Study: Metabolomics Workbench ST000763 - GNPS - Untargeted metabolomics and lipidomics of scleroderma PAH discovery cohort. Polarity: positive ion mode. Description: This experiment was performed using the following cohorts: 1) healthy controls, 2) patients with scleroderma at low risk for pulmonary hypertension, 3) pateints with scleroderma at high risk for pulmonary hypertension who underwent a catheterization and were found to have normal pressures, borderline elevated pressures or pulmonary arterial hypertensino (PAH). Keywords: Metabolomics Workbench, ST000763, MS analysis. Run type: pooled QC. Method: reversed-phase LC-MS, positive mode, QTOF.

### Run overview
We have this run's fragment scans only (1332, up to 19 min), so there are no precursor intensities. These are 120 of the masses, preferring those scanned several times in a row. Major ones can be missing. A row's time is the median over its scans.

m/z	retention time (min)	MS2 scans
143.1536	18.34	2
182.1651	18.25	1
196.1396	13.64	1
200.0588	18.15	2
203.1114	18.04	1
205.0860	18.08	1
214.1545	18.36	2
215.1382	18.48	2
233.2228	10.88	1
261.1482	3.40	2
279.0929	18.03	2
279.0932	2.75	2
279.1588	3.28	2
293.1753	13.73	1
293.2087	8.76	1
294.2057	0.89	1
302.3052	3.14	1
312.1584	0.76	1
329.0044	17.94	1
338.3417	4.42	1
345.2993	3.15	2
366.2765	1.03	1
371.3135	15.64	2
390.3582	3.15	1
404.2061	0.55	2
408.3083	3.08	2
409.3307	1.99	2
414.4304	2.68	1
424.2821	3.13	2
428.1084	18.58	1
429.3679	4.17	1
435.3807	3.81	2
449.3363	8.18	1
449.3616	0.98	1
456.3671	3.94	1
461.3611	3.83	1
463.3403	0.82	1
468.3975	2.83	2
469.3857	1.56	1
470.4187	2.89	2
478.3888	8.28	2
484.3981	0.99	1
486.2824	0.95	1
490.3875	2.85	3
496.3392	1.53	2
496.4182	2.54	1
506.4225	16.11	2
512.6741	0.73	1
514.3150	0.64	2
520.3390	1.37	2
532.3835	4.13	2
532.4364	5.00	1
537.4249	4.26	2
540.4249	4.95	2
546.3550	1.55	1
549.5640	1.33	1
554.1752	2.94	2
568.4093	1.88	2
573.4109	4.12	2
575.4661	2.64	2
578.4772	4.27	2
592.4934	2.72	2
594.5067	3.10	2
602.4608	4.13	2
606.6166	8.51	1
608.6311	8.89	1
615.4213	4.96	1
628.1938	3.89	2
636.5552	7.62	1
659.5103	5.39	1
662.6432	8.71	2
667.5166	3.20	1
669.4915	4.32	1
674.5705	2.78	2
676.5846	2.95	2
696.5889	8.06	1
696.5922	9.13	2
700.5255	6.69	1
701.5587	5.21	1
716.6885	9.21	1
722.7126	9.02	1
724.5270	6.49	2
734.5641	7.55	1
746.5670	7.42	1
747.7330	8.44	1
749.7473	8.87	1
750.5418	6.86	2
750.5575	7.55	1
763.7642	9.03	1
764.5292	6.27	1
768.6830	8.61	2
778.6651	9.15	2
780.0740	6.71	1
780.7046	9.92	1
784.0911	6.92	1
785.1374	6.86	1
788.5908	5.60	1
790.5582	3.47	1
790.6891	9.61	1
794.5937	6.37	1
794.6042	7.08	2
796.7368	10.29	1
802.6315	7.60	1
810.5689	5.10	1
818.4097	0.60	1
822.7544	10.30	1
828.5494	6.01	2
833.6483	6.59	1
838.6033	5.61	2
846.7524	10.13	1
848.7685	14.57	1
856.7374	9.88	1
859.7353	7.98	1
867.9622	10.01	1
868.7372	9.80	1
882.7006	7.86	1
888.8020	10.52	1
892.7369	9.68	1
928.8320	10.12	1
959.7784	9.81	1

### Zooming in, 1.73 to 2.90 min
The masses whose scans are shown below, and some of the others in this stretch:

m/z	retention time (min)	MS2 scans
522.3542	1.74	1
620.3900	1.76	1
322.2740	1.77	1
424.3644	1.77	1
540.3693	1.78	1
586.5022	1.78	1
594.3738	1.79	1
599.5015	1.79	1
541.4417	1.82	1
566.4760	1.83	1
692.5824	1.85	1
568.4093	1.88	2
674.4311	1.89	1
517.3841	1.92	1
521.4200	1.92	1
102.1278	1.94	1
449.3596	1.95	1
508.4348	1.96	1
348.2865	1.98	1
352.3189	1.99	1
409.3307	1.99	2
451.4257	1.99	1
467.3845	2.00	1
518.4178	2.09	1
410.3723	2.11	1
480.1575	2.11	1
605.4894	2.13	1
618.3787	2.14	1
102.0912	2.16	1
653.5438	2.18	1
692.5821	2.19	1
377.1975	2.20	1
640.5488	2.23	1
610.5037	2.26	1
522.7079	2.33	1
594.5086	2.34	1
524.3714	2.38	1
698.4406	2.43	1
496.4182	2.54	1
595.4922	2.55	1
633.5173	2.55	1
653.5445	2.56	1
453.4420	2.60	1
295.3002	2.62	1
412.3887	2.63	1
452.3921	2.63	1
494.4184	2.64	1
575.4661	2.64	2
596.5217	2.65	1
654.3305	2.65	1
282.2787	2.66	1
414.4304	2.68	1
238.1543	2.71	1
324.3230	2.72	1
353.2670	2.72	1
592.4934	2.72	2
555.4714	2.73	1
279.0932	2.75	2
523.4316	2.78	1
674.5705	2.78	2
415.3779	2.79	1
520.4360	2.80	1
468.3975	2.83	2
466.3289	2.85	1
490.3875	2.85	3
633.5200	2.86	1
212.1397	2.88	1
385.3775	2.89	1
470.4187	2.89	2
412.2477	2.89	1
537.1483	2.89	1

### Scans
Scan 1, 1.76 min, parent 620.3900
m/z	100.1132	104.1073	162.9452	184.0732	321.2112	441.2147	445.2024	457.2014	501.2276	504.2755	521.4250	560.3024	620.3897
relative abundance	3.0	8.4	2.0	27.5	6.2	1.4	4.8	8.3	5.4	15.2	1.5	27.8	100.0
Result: Ion formula probably C31H59NO9P+. Estimated probability 0.89. Class: Glycerophospholipids.
Annotated peaks: 100.1132 C6H14N+; 104.1073 C5H14NO+; 184.0732 C5H15NO4P+; 321.2112 C22H27NO+•; 504.2755 C24H43NO8P+ loss of C7H16O; 620.3897 C31H59NO9P+ precursor

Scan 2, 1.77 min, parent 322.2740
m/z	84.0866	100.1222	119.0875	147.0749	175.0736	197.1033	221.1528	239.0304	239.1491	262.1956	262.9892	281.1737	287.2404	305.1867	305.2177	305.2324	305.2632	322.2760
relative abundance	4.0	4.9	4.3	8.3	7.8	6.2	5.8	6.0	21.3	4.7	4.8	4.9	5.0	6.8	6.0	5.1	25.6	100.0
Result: Ion formula probably C20H36NO2+.

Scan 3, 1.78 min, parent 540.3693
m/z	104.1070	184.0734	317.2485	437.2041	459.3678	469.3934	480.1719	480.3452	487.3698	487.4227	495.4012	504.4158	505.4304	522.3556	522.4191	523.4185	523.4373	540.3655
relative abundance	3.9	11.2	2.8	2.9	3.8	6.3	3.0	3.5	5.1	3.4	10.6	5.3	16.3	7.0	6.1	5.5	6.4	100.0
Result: Low-mass fragments fit 104.1070 C5H14NO+.

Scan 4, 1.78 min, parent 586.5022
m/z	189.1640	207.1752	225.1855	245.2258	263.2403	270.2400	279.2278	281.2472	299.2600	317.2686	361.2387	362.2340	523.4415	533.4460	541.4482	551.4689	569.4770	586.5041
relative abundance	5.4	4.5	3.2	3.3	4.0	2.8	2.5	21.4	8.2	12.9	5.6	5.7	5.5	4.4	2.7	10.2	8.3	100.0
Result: Neutral losses: NH3 to 569.4770, H2O + NH3 to 551.4689, C2H7N to 541.4482. Candidate ion formulas, none certain: C34H68NO6+, score 0.86. Top candidate: [M+NH4]+ of C34H64O6. If C34H68NO6+: peaks explained: 569.4770 C34H65O6+, 551.4689 C34H63O5+, 541.4482 C32H61O6+, 317.2686 C18H37O4+, 299.2600 C18H35O3+, 281.2472 C18H33O2+, 245.2258 C18H29+, 225.1855 C14H25O2+, 207.1752 C14H23O+, 189.1640 C14H21+.

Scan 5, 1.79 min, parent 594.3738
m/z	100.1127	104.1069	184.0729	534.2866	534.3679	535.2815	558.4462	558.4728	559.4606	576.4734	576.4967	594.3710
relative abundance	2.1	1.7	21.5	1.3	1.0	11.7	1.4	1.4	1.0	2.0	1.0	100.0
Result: Low-mass fragments fit 104.1069 C5H14NO+, 100.1127 C6H14N+.

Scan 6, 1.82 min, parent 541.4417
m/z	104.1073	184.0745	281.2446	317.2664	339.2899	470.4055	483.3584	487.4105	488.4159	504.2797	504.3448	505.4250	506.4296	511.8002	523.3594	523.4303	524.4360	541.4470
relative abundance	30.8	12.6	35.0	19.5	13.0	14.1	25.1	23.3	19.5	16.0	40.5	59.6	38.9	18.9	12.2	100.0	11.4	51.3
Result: Ion formula probably C32H61O6+. A better scan would help confirm this.

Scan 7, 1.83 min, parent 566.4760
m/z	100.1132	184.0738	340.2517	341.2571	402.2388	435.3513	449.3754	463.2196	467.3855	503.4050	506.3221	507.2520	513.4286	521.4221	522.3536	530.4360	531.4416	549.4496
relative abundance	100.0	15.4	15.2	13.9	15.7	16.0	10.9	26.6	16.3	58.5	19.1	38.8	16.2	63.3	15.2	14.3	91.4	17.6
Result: Ion formula probably C34H64NO5+. Estimated probability 0.54.
Annotated peaks: 513.4286 C34H57O3+ loss of 2 H2O + NH3; 521.4221 C32H57O5+ loss of C2H7N; 530.4360 C34H58O4+•; 531.4416 C34H59O4+ loss of H2O + NH3; 549.4496 C34H61O5+ loss of NH3

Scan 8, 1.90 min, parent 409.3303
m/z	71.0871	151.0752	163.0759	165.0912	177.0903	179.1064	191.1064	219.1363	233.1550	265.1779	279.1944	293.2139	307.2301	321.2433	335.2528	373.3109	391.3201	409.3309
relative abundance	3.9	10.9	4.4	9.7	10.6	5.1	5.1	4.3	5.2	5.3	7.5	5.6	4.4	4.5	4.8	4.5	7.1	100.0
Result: Ion formula probably C25H45O4+. A better scan would help confirm this. Estimated probability 0.78.
Annotated peaks: 151.0752 C9H11O2+; 163.0759 C10H11O2+; 165.0912 C10H13O2+; 179.1064 C11H15O2+; 191.1064 C12H15O2+; 279.1944 C17H27O3+ loss of C8H18O; 321.2433 C20H33O3+ loss of C5H12O; 373.3109 C25H41O2+ loss of 2 H2O; 391.3201 C25H43O3+ loss of H2O; 409.3309 C25H45O4+ precursor

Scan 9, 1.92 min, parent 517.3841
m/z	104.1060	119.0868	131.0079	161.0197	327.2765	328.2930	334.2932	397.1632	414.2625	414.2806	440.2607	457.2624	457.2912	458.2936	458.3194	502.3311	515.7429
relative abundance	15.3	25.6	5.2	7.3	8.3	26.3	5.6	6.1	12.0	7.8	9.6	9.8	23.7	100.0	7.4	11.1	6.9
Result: Ion formula probably C30H54NaO5+. This ion alone may not settle the call.

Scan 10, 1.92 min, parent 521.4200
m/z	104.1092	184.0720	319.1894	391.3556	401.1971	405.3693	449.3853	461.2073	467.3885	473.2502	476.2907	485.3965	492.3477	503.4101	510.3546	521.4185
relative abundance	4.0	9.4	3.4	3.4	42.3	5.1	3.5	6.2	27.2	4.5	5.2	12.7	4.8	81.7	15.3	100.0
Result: Likely formula C32H56O5 ([M+H]+, ion C32H57O5+). A better scan would help confirm this. Estimated probability 0.72.
Annotated peaks: 391.3556 C26H47O2+ loss of C6H10O3; 467.3885 C32H51O2+ loss of 3 H2O; 503.4101 C32H55O4+ loss of H2O; 521.4185 C32H57O5+ precursor
Chance of each structure for C32H56O5 [M+H]+: CCCCCCCCOC(=O)CCC(C)C1CCC2C3C(O)CC4CC(O)CCC4(C)C3CC(O)C12C 0.27; CC(C)CCCCCOC(=O)CCC(C)C1CCC2C3C(O)CC4CC(O)CCC4(C)C3CC(O)C12C 0.04; CCCCCCC(C)OC(=O)CCC(C)C1CCC2C3C(O)CC4CC(O)CCC4(C)C3CC(O)C12C (in silico) 0.04; none of these 0.65

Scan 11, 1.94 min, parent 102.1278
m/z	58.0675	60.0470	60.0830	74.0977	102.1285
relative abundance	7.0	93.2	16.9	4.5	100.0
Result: Ion formula probably C6H16N+.

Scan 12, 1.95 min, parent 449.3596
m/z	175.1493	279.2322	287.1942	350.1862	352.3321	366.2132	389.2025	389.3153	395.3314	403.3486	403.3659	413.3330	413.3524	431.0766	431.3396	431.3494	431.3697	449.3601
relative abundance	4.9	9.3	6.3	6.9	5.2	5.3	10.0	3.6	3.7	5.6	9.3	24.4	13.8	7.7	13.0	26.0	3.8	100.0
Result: Neutral losses: H2O to 431.3494, 3 H2O to 395.3314.

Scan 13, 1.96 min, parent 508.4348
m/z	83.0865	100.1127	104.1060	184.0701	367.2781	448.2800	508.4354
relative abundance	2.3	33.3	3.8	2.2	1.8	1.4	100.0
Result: Low-mass fragments fit 100.1127 C6H14N+, 83.0865 C6H11+.

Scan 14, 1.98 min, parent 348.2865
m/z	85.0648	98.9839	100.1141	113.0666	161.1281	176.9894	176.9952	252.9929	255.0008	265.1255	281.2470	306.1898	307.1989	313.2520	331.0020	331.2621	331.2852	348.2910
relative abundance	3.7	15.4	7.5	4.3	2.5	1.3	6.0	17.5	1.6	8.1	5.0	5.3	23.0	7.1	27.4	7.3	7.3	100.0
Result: Neutral losses: NH3 to 331.2621, H2O + NH3 to 313.2520.

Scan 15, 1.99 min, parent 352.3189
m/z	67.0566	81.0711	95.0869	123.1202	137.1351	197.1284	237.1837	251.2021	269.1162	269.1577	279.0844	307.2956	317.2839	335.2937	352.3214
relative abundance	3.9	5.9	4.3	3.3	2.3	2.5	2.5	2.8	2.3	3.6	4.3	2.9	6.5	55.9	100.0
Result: The ion is C22H42NO2+. A better scan would help confirm this. Estimated probability 0.97.
Annotated peaks: 251.2021 C16H27O2+ loss of C6H15N; 317.2839 C22H37O+ loss of H2O + NH3; 335.2937 C22H39O2+ loss of NH3; 352.3214 C22H42NO2+ precursor

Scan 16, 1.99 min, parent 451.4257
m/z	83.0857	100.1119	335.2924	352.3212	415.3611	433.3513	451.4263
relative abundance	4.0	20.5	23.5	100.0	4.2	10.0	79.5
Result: Candidate ion formulas, none certain: C28H55N2O2+, score 0.96. If C28H55N2O2+: fragments: 352.3212 C22H42NO2+, 100.1119 C6H14N+, 83.0857 C6H11+.

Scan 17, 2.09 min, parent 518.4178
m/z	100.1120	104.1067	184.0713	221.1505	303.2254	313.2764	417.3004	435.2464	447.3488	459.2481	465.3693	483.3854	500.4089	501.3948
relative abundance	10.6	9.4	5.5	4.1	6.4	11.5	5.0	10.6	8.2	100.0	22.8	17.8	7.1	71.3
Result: Neutral losses: NH3 to 501.3948. Low-mass fragments fit 104.1067 C5H14NO+, 100.1120 C6H14N+.

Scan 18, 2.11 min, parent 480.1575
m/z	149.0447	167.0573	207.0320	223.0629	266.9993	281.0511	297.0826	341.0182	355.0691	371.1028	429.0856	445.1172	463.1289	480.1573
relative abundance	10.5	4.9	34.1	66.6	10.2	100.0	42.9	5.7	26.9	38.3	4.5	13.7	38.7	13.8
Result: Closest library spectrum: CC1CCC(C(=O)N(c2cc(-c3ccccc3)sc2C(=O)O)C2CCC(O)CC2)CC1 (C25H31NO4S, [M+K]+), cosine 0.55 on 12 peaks; too weak to name it.

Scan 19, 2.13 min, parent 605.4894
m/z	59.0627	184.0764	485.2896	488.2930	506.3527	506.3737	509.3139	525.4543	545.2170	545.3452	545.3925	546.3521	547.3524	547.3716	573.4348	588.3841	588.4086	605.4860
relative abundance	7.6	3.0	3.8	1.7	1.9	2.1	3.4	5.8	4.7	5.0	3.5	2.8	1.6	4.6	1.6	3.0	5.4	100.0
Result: No annotation.

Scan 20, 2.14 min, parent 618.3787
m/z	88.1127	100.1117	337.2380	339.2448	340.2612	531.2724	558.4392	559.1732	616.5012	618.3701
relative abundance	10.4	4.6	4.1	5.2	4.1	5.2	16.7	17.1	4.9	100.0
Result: Low-mass fragments fit 100.1117 C6H14N+, 88.1127 C5H14N+.

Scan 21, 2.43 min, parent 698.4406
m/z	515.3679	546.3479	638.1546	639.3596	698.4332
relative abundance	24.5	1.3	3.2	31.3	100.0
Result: Candidate ion formulas, none certain: C44H60NO6+, score 0.09.

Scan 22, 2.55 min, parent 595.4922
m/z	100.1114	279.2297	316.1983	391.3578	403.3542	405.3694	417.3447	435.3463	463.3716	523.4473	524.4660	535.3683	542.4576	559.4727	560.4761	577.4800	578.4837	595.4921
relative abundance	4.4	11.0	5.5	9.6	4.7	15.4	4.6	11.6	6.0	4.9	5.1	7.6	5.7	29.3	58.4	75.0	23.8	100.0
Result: Ion formula probably C36H67O6+. A better scan would help confirm this.

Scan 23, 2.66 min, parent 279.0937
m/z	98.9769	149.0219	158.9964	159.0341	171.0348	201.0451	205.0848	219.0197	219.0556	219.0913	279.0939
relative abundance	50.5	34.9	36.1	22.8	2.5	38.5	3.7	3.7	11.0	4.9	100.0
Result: The ion is C18H16OP+. Much of the strong signal is not assigned to this ion.

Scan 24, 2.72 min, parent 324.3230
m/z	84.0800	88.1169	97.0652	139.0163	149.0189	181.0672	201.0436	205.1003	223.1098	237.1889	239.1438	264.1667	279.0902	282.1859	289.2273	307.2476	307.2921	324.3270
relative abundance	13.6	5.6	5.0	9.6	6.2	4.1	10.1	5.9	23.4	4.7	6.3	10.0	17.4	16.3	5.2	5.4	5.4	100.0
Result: Low-mass fragments fit 97.0652 C6H9O+, 84.0800 C5H10N+.

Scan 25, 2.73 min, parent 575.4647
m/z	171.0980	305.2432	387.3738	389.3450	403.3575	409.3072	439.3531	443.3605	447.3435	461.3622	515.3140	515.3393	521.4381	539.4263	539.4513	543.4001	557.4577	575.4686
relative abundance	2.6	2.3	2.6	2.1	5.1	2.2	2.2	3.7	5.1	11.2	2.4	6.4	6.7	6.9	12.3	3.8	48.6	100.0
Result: Ion formula probably C36H63O5+. A better scan would help confirm this. Estimated probability 0.80.
Annotated peaks: 403.3575 C27H47O2+ loss of C9H16O3; 461.3622 C29H49O4+ loss of C7H14O; 521.4381 C36H57O2+ loss of 3 H2O; 557.4577 C36H61O4+ loss of H2O; 575.4686 C36H63O5+ precursor

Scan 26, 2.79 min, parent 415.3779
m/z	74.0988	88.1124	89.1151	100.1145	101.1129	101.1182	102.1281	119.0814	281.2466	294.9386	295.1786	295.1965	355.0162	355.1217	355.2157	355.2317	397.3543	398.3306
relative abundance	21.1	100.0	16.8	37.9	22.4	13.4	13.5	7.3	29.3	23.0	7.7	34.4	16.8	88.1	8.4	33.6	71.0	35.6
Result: Low-mass fragments fit 119.0814 C4H11N2O2+, 102.1281 C6H16N+, 88.1124 C5H14N+.

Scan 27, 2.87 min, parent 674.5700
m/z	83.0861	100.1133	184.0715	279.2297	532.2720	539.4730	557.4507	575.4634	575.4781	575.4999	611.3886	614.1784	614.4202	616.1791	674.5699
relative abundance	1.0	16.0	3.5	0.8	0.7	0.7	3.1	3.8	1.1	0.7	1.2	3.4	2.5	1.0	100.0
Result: Ion formula probably C42H76NO5+. A better scan would help confirm this.

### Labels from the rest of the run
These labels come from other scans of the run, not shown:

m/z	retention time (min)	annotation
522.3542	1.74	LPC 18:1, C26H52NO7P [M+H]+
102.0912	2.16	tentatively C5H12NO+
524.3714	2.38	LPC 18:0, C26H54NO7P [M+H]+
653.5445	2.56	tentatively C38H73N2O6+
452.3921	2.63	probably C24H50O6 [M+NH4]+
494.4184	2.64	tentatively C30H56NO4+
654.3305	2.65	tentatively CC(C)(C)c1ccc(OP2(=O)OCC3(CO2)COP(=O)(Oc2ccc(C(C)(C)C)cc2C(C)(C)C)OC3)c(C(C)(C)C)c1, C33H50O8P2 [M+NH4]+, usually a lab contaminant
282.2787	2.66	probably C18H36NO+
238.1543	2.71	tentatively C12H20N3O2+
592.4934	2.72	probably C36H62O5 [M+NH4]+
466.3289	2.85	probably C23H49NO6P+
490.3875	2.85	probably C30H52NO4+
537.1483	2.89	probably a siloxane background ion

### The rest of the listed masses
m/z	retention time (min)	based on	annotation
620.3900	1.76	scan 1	tentatively C31H59NO9P+
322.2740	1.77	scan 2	tentatively C20H36NO2+
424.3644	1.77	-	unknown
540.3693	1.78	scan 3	unknown
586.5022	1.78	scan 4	unknown
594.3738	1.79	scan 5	unknown
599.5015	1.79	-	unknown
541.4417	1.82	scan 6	tentatively C32H61O6+
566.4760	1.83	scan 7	tentatively C34H64NO5+
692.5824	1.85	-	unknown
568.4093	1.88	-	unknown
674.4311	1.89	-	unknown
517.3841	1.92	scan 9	tentatively C30H54NaO5+
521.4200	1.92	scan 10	probably C32H56O5 [M+H]+
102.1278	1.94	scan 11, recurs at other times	tentatively C6H16N+ (perhaps background, or a peak's tail)
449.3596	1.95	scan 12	unknown
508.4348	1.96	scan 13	unknown
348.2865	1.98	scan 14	unknown
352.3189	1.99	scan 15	probably C22H42NO2+
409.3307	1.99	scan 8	tentatively C25H45O4+
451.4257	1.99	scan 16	unknown
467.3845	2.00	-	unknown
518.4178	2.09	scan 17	unknown
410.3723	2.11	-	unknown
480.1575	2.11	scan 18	unknown
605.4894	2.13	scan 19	unknown
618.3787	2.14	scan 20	unknown
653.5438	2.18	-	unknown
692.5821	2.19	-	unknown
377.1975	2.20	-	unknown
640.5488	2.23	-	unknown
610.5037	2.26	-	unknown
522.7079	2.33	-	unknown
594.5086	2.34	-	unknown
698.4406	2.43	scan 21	unknown
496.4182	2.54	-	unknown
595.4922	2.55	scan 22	tentatively C36H67O6+
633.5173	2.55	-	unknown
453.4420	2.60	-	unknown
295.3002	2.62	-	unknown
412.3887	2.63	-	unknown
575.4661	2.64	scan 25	tentatively C36H63O5+
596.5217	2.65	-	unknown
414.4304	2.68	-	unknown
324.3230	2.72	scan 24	unknown
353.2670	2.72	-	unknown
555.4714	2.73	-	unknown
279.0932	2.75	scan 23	probably C18H16OP+ (the spectrum may be mixed)
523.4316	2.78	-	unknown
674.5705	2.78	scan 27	tentatively C42H76NO5+
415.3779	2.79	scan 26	unknown
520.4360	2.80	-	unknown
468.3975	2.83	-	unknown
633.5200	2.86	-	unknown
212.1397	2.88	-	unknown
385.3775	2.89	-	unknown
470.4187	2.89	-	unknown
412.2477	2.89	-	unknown